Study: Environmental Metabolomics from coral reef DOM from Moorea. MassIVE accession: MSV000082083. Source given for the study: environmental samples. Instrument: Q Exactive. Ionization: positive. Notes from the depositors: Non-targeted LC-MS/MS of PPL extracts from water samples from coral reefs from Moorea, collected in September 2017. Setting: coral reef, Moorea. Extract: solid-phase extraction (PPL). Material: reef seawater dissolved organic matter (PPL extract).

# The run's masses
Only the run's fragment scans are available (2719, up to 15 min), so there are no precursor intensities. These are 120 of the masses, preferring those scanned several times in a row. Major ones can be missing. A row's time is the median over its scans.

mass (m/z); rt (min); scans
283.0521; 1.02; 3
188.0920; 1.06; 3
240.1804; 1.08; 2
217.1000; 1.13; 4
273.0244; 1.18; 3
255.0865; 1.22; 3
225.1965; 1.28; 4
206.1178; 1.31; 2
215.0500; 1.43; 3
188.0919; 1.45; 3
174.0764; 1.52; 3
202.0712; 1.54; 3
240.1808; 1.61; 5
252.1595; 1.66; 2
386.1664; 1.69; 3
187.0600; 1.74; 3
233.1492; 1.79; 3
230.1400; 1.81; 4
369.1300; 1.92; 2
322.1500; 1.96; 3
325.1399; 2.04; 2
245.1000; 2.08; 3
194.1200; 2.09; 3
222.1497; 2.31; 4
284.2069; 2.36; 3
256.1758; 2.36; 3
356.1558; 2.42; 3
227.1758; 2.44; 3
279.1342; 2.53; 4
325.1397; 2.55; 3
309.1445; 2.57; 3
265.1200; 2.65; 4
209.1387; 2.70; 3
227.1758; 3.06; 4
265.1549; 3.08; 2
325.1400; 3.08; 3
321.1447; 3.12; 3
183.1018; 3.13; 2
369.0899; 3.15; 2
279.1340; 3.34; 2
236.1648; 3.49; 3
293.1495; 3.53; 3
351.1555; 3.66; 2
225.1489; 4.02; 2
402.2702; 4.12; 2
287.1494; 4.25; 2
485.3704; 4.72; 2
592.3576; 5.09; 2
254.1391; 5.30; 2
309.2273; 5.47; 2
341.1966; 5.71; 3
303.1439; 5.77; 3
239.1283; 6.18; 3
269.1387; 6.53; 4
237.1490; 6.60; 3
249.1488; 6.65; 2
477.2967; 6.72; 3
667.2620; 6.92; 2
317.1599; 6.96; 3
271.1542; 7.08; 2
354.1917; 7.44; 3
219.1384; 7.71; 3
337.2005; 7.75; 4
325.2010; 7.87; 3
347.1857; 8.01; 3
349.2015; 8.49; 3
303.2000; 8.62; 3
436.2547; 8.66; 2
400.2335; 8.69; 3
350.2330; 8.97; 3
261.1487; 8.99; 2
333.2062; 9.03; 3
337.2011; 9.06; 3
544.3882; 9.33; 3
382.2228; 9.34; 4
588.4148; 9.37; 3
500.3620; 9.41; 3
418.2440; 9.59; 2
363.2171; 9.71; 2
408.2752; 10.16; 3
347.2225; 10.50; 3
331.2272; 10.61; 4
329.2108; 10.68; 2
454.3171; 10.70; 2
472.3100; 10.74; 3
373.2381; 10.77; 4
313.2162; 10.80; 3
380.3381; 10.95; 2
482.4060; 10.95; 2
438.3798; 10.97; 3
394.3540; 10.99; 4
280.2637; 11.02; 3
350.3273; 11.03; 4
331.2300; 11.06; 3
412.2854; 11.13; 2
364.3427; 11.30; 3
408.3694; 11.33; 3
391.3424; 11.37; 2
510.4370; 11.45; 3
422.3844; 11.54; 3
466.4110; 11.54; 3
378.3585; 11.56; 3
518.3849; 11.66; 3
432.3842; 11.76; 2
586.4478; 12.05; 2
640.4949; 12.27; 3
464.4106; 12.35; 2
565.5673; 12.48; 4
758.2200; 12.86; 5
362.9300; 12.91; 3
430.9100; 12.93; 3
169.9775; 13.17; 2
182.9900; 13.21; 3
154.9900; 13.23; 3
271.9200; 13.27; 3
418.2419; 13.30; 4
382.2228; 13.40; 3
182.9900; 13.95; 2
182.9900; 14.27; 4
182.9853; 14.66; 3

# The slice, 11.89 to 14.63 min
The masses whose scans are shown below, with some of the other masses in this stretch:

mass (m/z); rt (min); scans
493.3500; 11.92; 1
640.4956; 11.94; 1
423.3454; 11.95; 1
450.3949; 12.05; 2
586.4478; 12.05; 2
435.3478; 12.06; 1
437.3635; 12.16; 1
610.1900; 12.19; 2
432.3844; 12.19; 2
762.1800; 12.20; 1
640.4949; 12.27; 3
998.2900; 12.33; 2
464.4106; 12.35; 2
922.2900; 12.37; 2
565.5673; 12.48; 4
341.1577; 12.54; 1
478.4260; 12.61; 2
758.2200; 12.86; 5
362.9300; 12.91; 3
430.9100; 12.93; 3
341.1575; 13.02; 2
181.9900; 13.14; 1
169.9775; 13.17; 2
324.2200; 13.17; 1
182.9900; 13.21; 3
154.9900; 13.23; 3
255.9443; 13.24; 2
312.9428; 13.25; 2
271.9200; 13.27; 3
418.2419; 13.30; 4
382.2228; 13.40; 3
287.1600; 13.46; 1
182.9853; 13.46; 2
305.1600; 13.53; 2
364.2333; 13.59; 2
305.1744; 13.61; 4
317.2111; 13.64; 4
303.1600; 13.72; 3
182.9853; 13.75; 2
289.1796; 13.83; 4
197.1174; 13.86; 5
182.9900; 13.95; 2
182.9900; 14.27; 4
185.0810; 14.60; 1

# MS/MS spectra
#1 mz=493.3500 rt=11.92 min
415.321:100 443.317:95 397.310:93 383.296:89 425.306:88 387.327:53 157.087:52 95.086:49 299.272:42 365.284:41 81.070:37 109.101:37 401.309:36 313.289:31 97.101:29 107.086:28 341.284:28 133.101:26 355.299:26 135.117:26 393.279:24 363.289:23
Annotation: Ion C29H49O6+, likely [M+H]+ of C29H48O6; structure open. Confidence 0.87.
Annotated peaks:
443.317: C28H43O4+
425.306: C28H41O3+
415.321: C27H43O3+ loss of C2H6O3
397.310: C27H41O2+
393.279: C27H37O2+
387.327: C26H43O2+ loss of C3H6O4
383.296: C26H39O2+
365.284: C26H37O+
363.289: C23H39O3+ loss of C6H10O3
355.299: C25H39O+ loss of C4H10O5
341.284: C24H37O+ loss of C5H12O5
313.289: C23H37+ loss of C6H12O6
157.087: C8H13O3+
135.117: C10H15+
133.101: C10H13+
109.101: C8H13+
107.086: C8H11+
97.101: C7H13+
95.086: C7H11+
81.070: C6H9+

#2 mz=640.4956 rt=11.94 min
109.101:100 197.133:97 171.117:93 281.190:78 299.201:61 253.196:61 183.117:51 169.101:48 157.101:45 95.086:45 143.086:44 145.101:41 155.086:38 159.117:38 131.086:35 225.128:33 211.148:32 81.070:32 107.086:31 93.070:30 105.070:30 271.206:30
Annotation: Tentative formulas, best first: C40H66NO5+ 0.57. Assuming C40H66NO5+: assigned ions: 299.201 C20H27O2+, 281.190 C20H25O+, 271.206 C19H27O+, 253.196 C19H25+, 225.128 C16H17O+, 211.148 C16H19+, 197.133 C15H17+, 183.117 C14H15+, 171.117 C13H15+, 169.101 C13H13+, 159.117 C12H15+, 157.101 C12H13+, 155.086 C12H11+, 145.101 C11H13+, 143.086 C11H11+, 131.086 C10H11+, 109.101 C8H13+, 107.086 C8H11+, 105.070 C8H9+, 95.086 C7H11+, 93.070 C7H9+, 81.070 C6H9+.

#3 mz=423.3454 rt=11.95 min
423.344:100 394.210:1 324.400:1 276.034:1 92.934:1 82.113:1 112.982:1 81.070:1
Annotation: The ion is C24H48NaO4+. This ion alone may not settle the call.

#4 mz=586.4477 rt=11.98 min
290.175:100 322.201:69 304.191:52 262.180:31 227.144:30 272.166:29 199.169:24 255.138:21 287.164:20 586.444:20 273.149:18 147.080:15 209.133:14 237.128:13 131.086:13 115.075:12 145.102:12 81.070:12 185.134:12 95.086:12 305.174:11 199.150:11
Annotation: Best ion formula, uncertain: C36H60NO5+. Confidence 0.64.
Annotated peaks:
586.444: precursor
322.201: C18H28NO4+
304.191: C18H26NO3+
290.175: C17H24NO3+
287.164: C18H23O3+
273.149: C17H21O3+
272.166: C17H22NO2+
262.180: C16H24NO2+
255.138: C17H19O2+
237.128: C17H17O+
227.144: C16H19O+
209.133: C16H17+
199.169: C12H23O2+
185.134: C14H17+
147.080: C10H11O+
145.102: C11H13+
131.086: C10H11+
115.075: C6H11O2+
95.086: C7H11+
81.070: C6H9+

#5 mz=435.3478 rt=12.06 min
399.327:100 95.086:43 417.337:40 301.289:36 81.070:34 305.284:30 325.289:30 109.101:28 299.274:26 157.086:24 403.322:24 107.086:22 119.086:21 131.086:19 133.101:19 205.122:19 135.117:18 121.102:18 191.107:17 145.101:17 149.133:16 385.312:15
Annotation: The ion is C27H47O4+. Confidence 1.00.
Annotated peaks:
417.337: C27H45O3+ loss of H2O
403.322: C26H43O3+ loss of CH4O
399.327: C27H43O2+ loss of 2 H2O
385.312: C26H41O2+
325.289: C24H37+
305.284: C21H37O+ loss of C6H10O3
301.289: C22H37+ loss of C5H10O4
299.274: C22H35+ loss of C5H12O4
205.122: C13H17O2+
191.107: C12H15O2+
157.086: C8H13O3+
149.133: C11H17+
145.101: C11H13+
135.117: C10H15+
133.101: C10H13+
131.086: C10H11+
121.102: C9H13+
119.086: C9H11+
109.101: C8H13+
107.086: C8H11+
95.086: C7H11+
81.070: C6H9+

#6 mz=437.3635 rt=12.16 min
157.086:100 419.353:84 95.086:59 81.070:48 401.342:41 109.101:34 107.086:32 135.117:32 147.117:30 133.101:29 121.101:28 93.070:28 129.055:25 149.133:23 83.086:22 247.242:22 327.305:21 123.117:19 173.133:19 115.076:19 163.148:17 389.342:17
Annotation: The ion is C27H49O4+. Confidence 0.99.
Annotated peaks:
419.353: C27H47O3+ loss of H2O
401.342: C27H45O2+ loss of 2 H2O
389.342: C26H45O2+ loss of CH4O2
327.305: C24H39+
247.242: C18H31+ loss of C9H18O4
173.133: C13H17+
163.148: C12H19+
157.086: C8H13O3+
149.133: C11H17+
147.117: C11H15+
135.117: C10H15+
133.101: C10H13+
129.055: C6H9O3+
123.117: C9H15+
121.101: C9H13+
115.076: C6H11O2+
109.101: C8H13+
107.086: C8H11+
95.086: C7H11+
93.070: C7H9+
83.086: C6H11+
81.070: C6H9+

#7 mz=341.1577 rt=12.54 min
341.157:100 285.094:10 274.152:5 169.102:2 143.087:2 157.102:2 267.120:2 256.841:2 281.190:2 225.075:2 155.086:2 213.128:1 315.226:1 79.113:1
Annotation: Mass differences fit C4H8 to 285.094. Fragments with one fitting formula: 155.086 C12H11+.

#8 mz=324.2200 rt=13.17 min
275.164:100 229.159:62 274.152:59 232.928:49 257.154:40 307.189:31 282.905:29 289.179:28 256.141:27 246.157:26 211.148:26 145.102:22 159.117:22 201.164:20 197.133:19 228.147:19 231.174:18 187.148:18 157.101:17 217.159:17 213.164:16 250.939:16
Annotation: Fragments with one fitting formula: 159.117 C12H15+, 145.102 C11H13+.

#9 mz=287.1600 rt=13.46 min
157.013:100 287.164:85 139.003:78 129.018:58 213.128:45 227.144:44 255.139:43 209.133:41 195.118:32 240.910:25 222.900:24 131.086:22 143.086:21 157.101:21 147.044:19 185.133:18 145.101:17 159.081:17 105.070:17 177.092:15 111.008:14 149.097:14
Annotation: Fragments with one fitting formula: 157.013 C6H5O5+, 149.097 C10H13O+, 129.018 C5H5O4+, 111.008 C5H3O3+, 105.070 C8H9+.

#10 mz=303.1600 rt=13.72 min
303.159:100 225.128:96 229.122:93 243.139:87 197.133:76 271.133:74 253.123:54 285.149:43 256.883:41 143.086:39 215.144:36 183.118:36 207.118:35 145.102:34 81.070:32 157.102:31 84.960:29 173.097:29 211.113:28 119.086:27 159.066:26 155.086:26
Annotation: The ion is C18H23O4+. Confidence 0.91.
Annotated peaks:
303.159: precursor
285.149: C18H21O3+ loss of H2O
271.133: C17H19O3+ loss of CH4O
253.123: C17H17O2+
243.139: C16H19O2+ loss of C2H4O2
229.122: C15H17O2+ loss of C3H6O2
225.128: C16H17O+ loss of C2H6O3
215.144: C15H19O+ loss of C3H4O3
211.113: C15H15O+ loss of C3H8O3
197.133: C15H17+ loss of C3H6O4
183.118: C14H15+ loss of C4H8O4
173.097: C12H13O+ loss of C6H10O3
159.066: C7H11O4+ loss of C11H12
157.102: C12H13+ loss of C6H10O4
155.086: C12H11+ loss of C6H12O4
145.102: C11H13+ loss of C7H10O4
143.086: C11H11+ loss of C7H12O4
119.086: C9H11+ loss of C9H12O4
81.070: C6H9+

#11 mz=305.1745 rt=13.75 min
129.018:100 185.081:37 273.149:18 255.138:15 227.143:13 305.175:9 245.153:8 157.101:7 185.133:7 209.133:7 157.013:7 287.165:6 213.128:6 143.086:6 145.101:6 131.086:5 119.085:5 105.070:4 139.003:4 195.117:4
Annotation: Best ion formula, uncertain: C18H25O4+. This ion alone may not settle the call. Confidence 0.69.
Annotated peaks:
305.175: precursor
287.165: C18H23O3+ loss of H2O
273.149: C17H21O3+ loss of CH4O
255.138: C17H19O2+
245.153: C16H21O2+ loss of C2H4O2
227.143: C16H19O+ loss of C2H6O3
213.128: C15H17O+ loss of C3H8O3
209.133: C16H17+
195.117: C15H15+
185.133: C14H17+ loss of C4H8O4
185.081: C9H13O4+ loss of C9H12
157.101: C12H13+ loss of C6H12O4
145.101: C11H13+ loss of C7H12O4
143.086: C11H11+ loss of C7H14O4
131.086: C10H11+ loss of C8H14O4
129.018: C5H5O4+ loss of C13H20
119.085: C9H11+ loss of C9H14O4
105.070: C8H9+

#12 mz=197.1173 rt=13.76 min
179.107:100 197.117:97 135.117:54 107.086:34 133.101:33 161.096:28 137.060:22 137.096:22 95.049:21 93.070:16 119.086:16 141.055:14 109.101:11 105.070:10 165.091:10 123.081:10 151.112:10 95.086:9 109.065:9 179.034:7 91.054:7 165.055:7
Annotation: C11H16O3, seen as [M+H]+. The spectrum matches Loliolide, CC1(C)CC(O)CC2(C)OC(=O)C=C12 (MSI level 2).
Annotated peaks:
197.117: precursor
179.107: C11H15O2+ loss of H2O
161.096: C11H13O+ loss of 2 H2O
151.112: C10H15O+ loss of CH2O2
137.096: C9H13O+ loss of C2H4O2
137.060: C8H9O2+ loss of C3H8O
135.117: C10H15+ loss of CH2O3
133.101: C10H13+ loss of CH2O2 + H2O
123.081: C8H11O+ loss of C3H6O2
119.086: C9H11+ loss of C2H6O3
109.101: C8H13+ loss of C3H4O3
109.065: C7H9O+ loss of C4H8O2
107.086: C8H11+ loss of C3H6O3
105.070: C8H9+ loss of C3H8O3
95.086: C7H11+ loss of C4H6O3
95.049: C6H7O+ loss of C5H10O2
93.070: C7H9+ loss of C4H8O3
91.054: C7H7+ loss of C4H10O3

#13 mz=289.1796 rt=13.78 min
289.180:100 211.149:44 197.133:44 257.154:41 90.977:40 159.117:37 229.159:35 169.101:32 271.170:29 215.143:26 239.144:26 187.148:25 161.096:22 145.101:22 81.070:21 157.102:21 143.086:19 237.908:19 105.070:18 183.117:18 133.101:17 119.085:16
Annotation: The ion is C18H25O3+. Confidence 1.00.
Annotated peaks:
289.180: precursor
271.170: C18H23O2+ loss of H2O
257.154: C17H21O2+ loss of CH4O
239.144: C17H19O+
229.159: C16H21O+ loss of C2H4O2
215.143: C15H19O+ loss of C3H6O2
211.149: C16H19+ loss of C2H6O3
197.133: C15H17+ loss of C3H8O3
187.148: C14H19+ loss of C4H6O3
183.117: C14H15+ loss of C4H10O3
169.101: C13H13+ loss of C5H12O3
161.096: C11H13O+ loss of C7H12O2
159.117: C12H15+ loss of C6H10O3
157.102: C12H13+ loss of C6H12O3
145.101: C11H13+ loss of C7H12O3
143.086: C11H11+ loss of C7H14O3
133.101: C10H13+ loss of C8H12O3
119.085: C9H11+ loss of C9H14O3
105.070: C8H9+ loss of C10H16O3
81.070: C6H9+

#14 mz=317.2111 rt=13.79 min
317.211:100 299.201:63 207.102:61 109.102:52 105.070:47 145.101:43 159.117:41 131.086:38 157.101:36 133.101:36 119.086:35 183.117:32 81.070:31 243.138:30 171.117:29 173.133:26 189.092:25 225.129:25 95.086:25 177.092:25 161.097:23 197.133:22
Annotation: The ion is C20H29O3+. Confidence 1.00.
Annotated peaks:
317.211: precursor
299.201: C20H27O2+ loss of H2O
243.138: C16H19O2+ loss of C4H10O
207.102: C12H15O3+ loss of C8H14
197.133: C15H17+ loss of C5H12O3
189.092: C12H13O2+ loss of C8H16O
183.117: C14H15+ loss of C6H14O3
177.092: C11H13O2+ loss of C9H16O
173.133: C13H17+ loss of C7H12O3
171.117: C13H15+ loss of C7H14O3
161.097: C11H13O+ loss of C9H16O2
159.117: C12H15+ loss of C8H14O3
157.101: C12H13+ loss of C8H16O3
145.101: C11H13+ loss of C9H16O3
133.101: C10H13+ loss of C10H16O3
131.086: C10H11+ loss of C10H18O3
119.086: C9H11+ loss of C11H18O3
109.102: C8H13+
105.070: C8H9+
95.086: C7H11+
81.070: C6H9+

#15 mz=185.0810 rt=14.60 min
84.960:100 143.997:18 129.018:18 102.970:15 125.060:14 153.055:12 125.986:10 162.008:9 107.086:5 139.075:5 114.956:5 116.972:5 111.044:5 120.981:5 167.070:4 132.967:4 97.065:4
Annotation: Ion C9H13O4+, likely [M+H]+ of C9H12O4; structure open. Some main peaks are unassigned, so the spectrum may be mixed.

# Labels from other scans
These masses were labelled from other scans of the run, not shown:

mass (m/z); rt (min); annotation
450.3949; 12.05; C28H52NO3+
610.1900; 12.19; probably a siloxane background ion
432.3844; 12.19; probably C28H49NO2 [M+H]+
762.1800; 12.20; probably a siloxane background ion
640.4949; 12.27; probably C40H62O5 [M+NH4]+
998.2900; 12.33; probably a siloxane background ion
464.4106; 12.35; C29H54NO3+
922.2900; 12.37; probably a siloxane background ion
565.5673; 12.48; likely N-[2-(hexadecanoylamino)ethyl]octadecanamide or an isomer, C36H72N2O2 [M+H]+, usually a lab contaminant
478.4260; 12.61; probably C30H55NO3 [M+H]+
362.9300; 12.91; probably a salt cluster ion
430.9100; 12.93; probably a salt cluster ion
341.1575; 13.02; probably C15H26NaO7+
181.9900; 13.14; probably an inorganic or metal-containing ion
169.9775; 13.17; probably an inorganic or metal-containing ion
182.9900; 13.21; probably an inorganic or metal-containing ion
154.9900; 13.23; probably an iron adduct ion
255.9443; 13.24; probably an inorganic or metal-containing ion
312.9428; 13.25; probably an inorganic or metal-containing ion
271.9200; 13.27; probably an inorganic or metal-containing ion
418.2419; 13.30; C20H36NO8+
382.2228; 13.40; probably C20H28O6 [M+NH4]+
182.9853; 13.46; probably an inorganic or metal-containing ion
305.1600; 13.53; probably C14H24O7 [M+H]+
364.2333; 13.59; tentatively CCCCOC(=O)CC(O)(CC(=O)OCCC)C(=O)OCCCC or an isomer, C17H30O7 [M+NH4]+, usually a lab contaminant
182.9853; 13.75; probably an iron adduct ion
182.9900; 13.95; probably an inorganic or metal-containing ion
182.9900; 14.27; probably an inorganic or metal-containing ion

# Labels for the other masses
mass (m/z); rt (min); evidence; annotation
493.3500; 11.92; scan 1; probably C29H48O6 [M+H]+
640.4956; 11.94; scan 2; no label
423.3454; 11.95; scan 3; probably C24H48NaO4+
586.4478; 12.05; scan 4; tentatively C36H60NO5+
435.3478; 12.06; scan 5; C27H47O4+
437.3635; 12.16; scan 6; C27H49O4+
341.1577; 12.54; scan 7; no label
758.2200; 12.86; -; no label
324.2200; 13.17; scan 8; no label
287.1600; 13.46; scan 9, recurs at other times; no label (perhaps background, or a peak's tail)
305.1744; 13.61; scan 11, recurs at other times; tentatively C18H25O4+ (perhaps background, or a peak's tail)
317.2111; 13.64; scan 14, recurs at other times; C20H29O3+ (perhaps background, or a peak's tail)
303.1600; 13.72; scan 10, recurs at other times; C18H23O4+ (perhaps background, or a peak's tail)
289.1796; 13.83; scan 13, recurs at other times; C18H25O3+ (perhaps background, or a peak's tail)
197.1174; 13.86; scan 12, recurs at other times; putatively Loliolide, C11H16O3 [M+H]+ (perhaps background, or a peak's tail)
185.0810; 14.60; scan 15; probably C9H12O4 [M+H]+ (the spectrum may be mixed)